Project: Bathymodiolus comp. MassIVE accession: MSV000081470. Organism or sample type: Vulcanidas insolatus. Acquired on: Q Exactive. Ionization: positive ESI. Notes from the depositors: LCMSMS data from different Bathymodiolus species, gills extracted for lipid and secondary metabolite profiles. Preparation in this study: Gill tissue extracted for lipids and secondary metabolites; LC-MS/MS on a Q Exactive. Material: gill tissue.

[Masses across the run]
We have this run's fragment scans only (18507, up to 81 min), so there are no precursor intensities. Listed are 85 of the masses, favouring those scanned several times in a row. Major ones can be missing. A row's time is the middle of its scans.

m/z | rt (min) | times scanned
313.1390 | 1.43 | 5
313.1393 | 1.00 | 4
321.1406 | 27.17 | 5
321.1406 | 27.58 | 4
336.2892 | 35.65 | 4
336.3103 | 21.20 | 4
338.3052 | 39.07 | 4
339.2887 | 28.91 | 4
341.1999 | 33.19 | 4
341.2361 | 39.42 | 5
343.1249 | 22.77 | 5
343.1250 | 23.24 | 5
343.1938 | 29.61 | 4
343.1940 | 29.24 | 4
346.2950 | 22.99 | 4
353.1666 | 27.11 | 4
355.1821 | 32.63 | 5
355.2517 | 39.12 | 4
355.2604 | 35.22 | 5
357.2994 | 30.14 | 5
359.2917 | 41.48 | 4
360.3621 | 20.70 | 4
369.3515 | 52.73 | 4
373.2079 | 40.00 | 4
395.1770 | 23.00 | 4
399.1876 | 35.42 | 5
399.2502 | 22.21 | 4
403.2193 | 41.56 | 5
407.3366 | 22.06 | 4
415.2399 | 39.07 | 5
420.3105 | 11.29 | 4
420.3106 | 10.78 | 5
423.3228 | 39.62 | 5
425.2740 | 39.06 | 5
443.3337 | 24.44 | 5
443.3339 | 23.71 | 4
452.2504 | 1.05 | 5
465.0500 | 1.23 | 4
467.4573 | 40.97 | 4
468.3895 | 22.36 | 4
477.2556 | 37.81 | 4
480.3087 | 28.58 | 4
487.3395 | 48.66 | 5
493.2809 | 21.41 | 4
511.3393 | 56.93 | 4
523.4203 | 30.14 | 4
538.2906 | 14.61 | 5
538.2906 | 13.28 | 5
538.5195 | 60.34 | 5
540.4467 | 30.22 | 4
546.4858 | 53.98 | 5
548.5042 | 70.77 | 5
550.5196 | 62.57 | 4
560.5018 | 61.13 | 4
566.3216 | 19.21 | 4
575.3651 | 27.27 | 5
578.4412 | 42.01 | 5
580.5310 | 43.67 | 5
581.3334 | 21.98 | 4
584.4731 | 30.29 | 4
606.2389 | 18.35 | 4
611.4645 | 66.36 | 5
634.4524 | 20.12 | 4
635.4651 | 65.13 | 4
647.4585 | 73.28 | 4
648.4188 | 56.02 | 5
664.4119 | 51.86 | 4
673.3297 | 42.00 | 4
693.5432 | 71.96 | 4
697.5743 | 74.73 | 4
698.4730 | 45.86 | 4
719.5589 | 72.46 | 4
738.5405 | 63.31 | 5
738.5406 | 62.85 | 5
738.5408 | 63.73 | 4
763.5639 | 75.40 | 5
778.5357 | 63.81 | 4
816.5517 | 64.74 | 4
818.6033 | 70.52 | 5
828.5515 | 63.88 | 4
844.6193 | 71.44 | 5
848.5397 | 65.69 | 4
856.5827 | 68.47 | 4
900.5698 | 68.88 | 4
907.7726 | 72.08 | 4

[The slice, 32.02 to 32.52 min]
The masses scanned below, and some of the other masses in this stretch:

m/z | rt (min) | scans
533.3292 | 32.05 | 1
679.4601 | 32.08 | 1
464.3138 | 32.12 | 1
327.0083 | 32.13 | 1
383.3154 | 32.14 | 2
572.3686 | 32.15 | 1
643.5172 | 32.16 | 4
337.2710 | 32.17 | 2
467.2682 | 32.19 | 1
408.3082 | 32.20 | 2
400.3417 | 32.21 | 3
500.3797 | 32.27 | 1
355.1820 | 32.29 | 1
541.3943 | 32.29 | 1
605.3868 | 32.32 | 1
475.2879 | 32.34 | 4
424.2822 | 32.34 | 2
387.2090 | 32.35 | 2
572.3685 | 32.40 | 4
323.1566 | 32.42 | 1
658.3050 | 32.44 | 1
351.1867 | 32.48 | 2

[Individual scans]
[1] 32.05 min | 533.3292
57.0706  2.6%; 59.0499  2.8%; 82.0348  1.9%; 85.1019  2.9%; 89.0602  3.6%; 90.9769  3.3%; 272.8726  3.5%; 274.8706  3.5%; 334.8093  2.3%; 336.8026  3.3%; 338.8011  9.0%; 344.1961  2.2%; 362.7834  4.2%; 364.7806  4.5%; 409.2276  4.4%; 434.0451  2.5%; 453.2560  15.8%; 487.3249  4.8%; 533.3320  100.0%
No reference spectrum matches. No confident formula. Neutral losses: CH2O2 to 487.3249. Fragments with one fitting formula: 89.0602 C4H9O2+, 85.1019 C6H13+, 57.0706 C4H9+. Often a marker: 89.0602 (polyethylene glycol unit); isomers are possible.

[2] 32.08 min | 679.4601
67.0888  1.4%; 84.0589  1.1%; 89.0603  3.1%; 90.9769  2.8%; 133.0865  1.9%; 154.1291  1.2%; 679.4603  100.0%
Ion formula C33H68NaO12+; adduct and structure open. This ion alone may not settle the call.

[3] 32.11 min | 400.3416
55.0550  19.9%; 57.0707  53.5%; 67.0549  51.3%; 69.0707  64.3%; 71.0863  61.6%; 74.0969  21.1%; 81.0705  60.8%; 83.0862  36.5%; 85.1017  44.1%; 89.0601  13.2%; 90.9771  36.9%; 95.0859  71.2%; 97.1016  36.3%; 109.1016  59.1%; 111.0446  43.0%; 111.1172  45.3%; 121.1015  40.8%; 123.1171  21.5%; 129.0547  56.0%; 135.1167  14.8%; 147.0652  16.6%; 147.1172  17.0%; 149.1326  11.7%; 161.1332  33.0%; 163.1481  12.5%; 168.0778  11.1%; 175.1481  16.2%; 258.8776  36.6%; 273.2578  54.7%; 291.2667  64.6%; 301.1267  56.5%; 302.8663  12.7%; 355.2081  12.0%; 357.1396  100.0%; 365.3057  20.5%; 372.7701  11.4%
Ion formula C23H46NO4+; adduct and structure open. Estimated probability 0.99.
Assigned peaks:
- m/z 55.0550 C4H7+
- m/z 57.0707 C4H9+
- m/z 67.0549 C5H7+
- m/z 69.0707 C5H9+
- m/z 71.0863 C5H11+
- m/z 81.0705 C6H9+
- m/z 83.0862 C6H11+
- m/z 85.1017 C6H13+
- m/z 95.0859 C7H11+
- m/z 97.1016 C7H13+
- m/z 109.1016 C8H13+
- m/z 111.0446 C6H7O2+
- m/z 111.1172 C8H15+
- m/z 121.1015 C9H13+
- m/z 123.1171 C9H15+
- m/z 129.0547 C6H9O3+
- m/z 135.1167 C10H15+
- m/z 147.0652 C6H11O4+
- m/z 147.1172 C11H15+
- m/z 149.1326 C11H17+
- m/z 161.1332 C12H17+
- m/z 163.1481 C12H19+
- m/z 168.0778 C9H12O3+•
- m/z 175.1481 C13H19+
- m/z 273.2578 C20H33+
- m/z 365.3057 C23H41O3+

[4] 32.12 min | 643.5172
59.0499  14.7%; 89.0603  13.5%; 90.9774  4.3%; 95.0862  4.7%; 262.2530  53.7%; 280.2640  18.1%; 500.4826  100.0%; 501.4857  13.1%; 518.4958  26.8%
Tentatively CCCCCCCCCC=CCCC=CC(O)C(COP(=O)(O)CCN)NC(=O)CCCCCCCCCCCCCCC or a related isomer (C36H71N2O5P, [M+H]+). Estimated probability 0.52.
Assigned peaks:
- m/z 59.0499 C3H7O+
- m/z 95.0862 C7H11+
- m/z 262.2530 C18H32N+
- m/z 280.2640 C18H34NO+
- m/z 500.4826 C34H62NO+
- m/z 518.4958 C34H64NO2+
Possible structures for C36H71N2O5P [M+H]+ (probability):
- CCCCCCCCCC=CCCC=CC(O)C(COP(=O)(O)CCN)NC(=O)CCCCCCCCCCCCCCC, p=37%
- something else, p=63%

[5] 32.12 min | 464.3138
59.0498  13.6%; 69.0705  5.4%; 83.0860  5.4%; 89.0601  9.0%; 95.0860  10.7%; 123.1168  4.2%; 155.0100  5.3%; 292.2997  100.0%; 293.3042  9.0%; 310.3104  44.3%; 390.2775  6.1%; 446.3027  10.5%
Ion formula C23H47NO6P+; adduct and structure open.

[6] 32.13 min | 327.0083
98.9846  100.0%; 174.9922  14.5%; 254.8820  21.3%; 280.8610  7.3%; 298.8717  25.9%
Best ion formula, uncertain: C9H19Cl3O4P+.

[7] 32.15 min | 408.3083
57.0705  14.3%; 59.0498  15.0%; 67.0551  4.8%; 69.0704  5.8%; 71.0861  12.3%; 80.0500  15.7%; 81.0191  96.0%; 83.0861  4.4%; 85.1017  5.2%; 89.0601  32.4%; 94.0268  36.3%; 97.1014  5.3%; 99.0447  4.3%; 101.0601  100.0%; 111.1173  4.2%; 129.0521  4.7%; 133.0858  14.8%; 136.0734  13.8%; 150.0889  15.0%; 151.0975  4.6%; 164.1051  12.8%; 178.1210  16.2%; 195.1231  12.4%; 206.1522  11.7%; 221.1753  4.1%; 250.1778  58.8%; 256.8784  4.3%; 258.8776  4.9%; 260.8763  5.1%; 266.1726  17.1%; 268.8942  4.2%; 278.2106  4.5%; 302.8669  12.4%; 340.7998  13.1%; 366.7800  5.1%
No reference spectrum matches. No confident formula. Fragments with one fitting formula: 101.0601 C5H9O2+, 97.1014 C7H13+, 89.0601 C4H9O2+, 85.1017 C6H13+, 80.0500 C5H6N+, 71.0861 C5H11+, 69.0704 C5H9+, 59.0498 C3H7O+, 57.0705 C4H9+. Often a marker: 89.0601 (polyethylene glycol unit); isomers are possible.

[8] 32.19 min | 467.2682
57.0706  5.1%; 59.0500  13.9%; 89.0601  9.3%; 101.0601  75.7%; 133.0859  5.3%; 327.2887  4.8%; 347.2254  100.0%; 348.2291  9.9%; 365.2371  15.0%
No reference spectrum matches. Candidate ion formulas, none certain: C23H39N4O4S+ 0.16. Fragments with one fitting formula: 133.0859 C6H13O3+, 101.0601 C5H9O2+, 89.0601 C4H9O2+, 57.0706 C4H9+.

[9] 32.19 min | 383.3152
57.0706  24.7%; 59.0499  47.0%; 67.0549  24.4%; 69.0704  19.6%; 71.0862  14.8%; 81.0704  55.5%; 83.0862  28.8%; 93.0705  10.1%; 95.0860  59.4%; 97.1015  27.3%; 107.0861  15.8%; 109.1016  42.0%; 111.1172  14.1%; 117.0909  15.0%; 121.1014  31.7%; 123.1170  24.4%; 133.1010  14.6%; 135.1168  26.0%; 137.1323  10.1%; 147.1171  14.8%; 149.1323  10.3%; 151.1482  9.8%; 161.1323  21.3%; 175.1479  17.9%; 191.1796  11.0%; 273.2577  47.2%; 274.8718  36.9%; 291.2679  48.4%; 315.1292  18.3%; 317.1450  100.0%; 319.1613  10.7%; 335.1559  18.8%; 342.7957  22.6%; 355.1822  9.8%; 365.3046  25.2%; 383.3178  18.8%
Ion formula C23H43O4+; adduct and structure open. Estimated probability 0.99.
Assigned peaks:
- m/z 57.0706 C4H9+
- m/z 59.0499 C3H7O+
- m/z 67.0549 C5H7+
- m/z 69.0704 C5H9+
- m/z 71.0862 C5H11+
- m/z 81.0704 C6H9+
- m/z 83.0862 C6H11+
- m/z 93.0705 C7H9+
- m/z 95.0860 C7H11+
- m/z 97.1015 C7H13+
- m/z 107.0861 C8H11+
- m/z 109.1016 C8H13+
- m/z 111.1172 C8H15+
- m/z 117.0909 C6H13O2+
- m/z 121.1014 C9H13+
- m/z 123.1170 C9H15+
- m/z 133.1010 C10H13+
- m/z 135.1168 C10H15+
- m/z 137.1323 C10H17+
- m/z 147.1171 C11H15+
- m/z 149.1323 C11H17+
- m/z 151.1482 C11H19+
- m/z 161.1323 C12H17+
- m/z 175.1479 C13H19+
- m/z 191.1796 C14H23+
- m/z 273.2577 C20H33+
- m/z 383.3178 C23H43O4+ precursor

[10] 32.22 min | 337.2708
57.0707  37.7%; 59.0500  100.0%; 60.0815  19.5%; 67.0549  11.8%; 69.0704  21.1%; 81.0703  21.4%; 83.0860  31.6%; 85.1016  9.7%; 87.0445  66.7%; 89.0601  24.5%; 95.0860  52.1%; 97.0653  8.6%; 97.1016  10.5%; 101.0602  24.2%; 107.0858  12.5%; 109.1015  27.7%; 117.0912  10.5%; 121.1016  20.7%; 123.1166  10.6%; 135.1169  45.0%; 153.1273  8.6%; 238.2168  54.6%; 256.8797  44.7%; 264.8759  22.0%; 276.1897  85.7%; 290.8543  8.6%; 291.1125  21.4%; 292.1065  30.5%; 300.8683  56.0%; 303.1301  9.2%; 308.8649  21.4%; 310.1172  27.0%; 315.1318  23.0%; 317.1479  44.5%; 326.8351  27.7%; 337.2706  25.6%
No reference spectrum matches. No confident formula. Fragments with one fitting formula: 135.1169 C10H15+, 121.1016 C9H13+, 117.0912 C6H13O2+, 109.1015 C8H13+, 107.0858 C8H11+, 101.0602 C5H9O2+, 97.1016 C7H13+, 97.0653 C6H9O+, 95.0860 C7H11+, 89.0601 C4H9O2+, 87.0445 C4H7O2+, 85.1016 C6H13+, 83.0860 C6H11+, 81.0703 C6H9+, 69.0704 C5H9+, 67.0549 C5H7+, 60.0815 C3H10N+. Often a marker: 89.0601 (polyethylene glycol unit); isomers are possible.

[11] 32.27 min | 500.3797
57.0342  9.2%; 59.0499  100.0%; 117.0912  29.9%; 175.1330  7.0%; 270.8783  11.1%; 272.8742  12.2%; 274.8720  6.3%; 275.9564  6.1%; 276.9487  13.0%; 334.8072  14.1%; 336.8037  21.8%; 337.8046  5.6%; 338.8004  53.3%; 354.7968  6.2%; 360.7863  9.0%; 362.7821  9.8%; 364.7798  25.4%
[M+NH4]+ of C24H50O9: PPG (8), CC(O)COC(C)COC(C)COC(C)COC(C)COC(C)COC(C)COC(C)CO, or an isomer much like it. Some main peaks are unassigned, so the spectrum may be mixed.

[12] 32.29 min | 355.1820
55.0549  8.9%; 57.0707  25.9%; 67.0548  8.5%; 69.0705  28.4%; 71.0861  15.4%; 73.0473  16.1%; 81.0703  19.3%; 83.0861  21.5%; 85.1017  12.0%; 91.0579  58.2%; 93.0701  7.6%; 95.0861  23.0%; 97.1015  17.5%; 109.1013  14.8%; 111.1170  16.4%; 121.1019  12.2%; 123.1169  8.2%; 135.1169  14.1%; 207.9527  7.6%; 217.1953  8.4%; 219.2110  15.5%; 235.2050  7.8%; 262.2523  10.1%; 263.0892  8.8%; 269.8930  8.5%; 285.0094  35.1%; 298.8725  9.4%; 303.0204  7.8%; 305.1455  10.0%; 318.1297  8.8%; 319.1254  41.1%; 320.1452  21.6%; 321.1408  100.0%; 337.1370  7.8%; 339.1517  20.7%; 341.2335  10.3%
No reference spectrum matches. No confident formula. Neutral losses: H2O + NH3 to 320.1452. Fragments with one fitting formula: 135.1169 C10H15+, 123.1169 C9H15+, 121.1019 C9H13+, 111.1170 C8H15+, 109.1013 C8H13+, 97.1015 C7H13+, 95.0861 C7H11+, 93.0701 C7H9+, 85.1017 C6H13+, 83.0861 C6H11+, 81.0703 C6H9+, 71.0861 C5H11+, 69.0705 C5H9+, 67.0548 C5H7+, 55.0549 C4H7+.

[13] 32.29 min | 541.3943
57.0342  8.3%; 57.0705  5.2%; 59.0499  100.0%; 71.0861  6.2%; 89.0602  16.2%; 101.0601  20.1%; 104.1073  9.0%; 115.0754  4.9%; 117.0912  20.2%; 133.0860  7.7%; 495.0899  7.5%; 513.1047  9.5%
[M+H]+ of C27H56O10; probably PPG (9), CC(O)COC(C)COC(C)COC(C)COC(C)COC(C)COC(C)COC(C)COC(C)CO or a near isomer. Estimated probability 0.78. Likely class: Organooxygen compounds.
Assigned peaks:
- m/z 57.0342 C3H5O+
- m/z 57.0705 C4H9+
- m/z 59.0499 C3H7O+
- m/z 71.0861 C5H11+
- m/z 89.0602 C4H9O2+
- m/z 101.0601 C5H9O2+
- m/z 115.0754 C6H11O2+
- m/z 117.0912 C6H13O2+
- m/z 133.0860 C6H13O3+
Possible structures for C27H56O10 [M+H]+ (probability):
- PPG (9), CC(O)COC(C)COC(C)COC(C)COC(C)COC(C)COC(C)COC(C)COC(C)CO, p=36%
- something else, p=64%

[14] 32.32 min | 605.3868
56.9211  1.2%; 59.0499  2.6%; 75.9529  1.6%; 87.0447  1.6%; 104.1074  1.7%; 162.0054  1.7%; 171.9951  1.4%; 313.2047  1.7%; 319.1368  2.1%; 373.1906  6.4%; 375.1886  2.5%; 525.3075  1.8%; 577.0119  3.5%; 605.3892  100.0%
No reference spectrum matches. No confident formula. Fragments with one fitting formula: 104.1074 C5H14NO+, 87.0447 C4H7O2+, 59.0499 C3H7O+. Often a marker: 104.1074 (choline); isomers are possible.

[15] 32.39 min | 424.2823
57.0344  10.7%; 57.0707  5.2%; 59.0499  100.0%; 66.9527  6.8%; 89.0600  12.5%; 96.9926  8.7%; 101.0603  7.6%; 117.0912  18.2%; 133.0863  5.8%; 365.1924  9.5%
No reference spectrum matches. No confident formula. Fragments with one fitting formula: 133.0863 C6H13O3+, 117.0912 C6H13O2+, 101.0603 C5H9O2+, 89.0600 C4H9O2+.

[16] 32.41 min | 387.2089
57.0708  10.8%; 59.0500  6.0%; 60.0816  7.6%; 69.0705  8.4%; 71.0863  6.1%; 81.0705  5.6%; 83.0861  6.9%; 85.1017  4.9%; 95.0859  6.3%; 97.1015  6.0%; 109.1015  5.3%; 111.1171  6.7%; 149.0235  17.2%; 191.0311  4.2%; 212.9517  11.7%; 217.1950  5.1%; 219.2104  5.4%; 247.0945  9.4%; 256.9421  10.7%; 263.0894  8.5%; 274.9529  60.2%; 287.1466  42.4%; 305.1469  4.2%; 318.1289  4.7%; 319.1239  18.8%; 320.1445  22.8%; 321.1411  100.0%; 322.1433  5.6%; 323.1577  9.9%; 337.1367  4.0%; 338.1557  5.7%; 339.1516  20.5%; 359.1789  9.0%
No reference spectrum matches. No confident formula. Fragments with one fitting formula: 111.1171 C8H15+, 109.1015 C8H13+, 97.1015 C7H13+, 95.0859 C7H11+, 83.0861 C6H11+, 81.0705 C6H9+, 71.0863 C5H11+, 69.0705 C5H9+.

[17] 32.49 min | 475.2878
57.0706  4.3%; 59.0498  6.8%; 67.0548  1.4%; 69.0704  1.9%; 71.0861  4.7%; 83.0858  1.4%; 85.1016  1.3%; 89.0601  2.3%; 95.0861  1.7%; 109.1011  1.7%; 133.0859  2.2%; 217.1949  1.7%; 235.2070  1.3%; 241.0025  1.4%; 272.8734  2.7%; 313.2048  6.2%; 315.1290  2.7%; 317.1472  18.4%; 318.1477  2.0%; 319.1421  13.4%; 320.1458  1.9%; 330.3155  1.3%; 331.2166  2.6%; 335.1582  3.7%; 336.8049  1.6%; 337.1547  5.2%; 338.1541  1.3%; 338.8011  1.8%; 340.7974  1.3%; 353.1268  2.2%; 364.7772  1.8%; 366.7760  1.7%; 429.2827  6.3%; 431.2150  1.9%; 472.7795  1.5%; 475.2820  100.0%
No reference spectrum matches. No confident formula. Neutral losses: CH2O2 to 429.2827. Fragments with one fitting formula: 133.0859 C6H13O3+, 109.1011 C8H13+, 95.0861 C7H11+, 89.0601 C4H9O2+, 85.1016 C6H13+, 83.0858 C6H11+, 71.0861 C5H11+, 69.0704 C5H9+, 67.0548 C5H7+, 59.0498 C3H7O+, 57.0706 C4H9+.

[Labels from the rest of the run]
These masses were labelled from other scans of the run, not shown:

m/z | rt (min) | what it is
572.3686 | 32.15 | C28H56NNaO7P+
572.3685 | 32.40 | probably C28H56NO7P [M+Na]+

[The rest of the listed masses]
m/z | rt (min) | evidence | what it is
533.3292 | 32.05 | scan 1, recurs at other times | unassigned (perhaps background, or a peak's tail)
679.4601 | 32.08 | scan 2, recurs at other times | probably C33H68NaO12+ (perhaps background, or a peak's tail)
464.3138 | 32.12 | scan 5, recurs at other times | probably C23H47NO6P+ (perhaps background, or a peak's tail)
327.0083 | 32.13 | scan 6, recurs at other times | tentatively C9H19Cl3O4P+ (perhaps background, or a peak's tail)
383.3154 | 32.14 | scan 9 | C23H43O4+
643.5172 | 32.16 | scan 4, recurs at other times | tentatively CCCCCCCCCC=CCCC=CC(O)C(COP(=O)(O)CCN)NC(=O)CCCCCCCCCCCCCCC or an isomer, C36H71N2O5P [M+H]+ (perhaps background, or a peak's tail)
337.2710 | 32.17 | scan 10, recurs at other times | unassigned (perhaps background, or a peak's tail)
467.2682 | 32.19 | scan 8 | unassigned
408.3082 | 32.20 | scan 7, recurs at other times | unassigned (perhaps background, or a peak's tail)
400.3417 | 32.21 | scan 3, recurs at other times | C23H46NO4+ (perhaps background, or a peak's tail)
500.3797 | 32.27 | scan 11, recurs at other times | likely PPG (8) or an isomer, C24H50O9 [M+NH4]+ (the spectrum may be mixed), usually a lab contaminant (perhaps background, or a peak's tail)
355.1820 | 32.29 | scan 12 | unassigned
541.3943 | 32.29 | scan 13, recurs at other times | likely PPG (9) or an isomer, C27H56O10 [M+H]+, usually a lab contaminant (perhaps background, or a peak's tail)
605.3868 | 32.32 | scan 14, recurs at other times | unassigned (perhaps background, or a peak's tail)
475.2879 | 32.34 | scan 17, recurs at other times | unassigned (perhaps background, or a peak's tail)
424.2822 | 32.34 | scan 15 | unassigned
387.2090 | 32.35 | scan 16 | unassigned
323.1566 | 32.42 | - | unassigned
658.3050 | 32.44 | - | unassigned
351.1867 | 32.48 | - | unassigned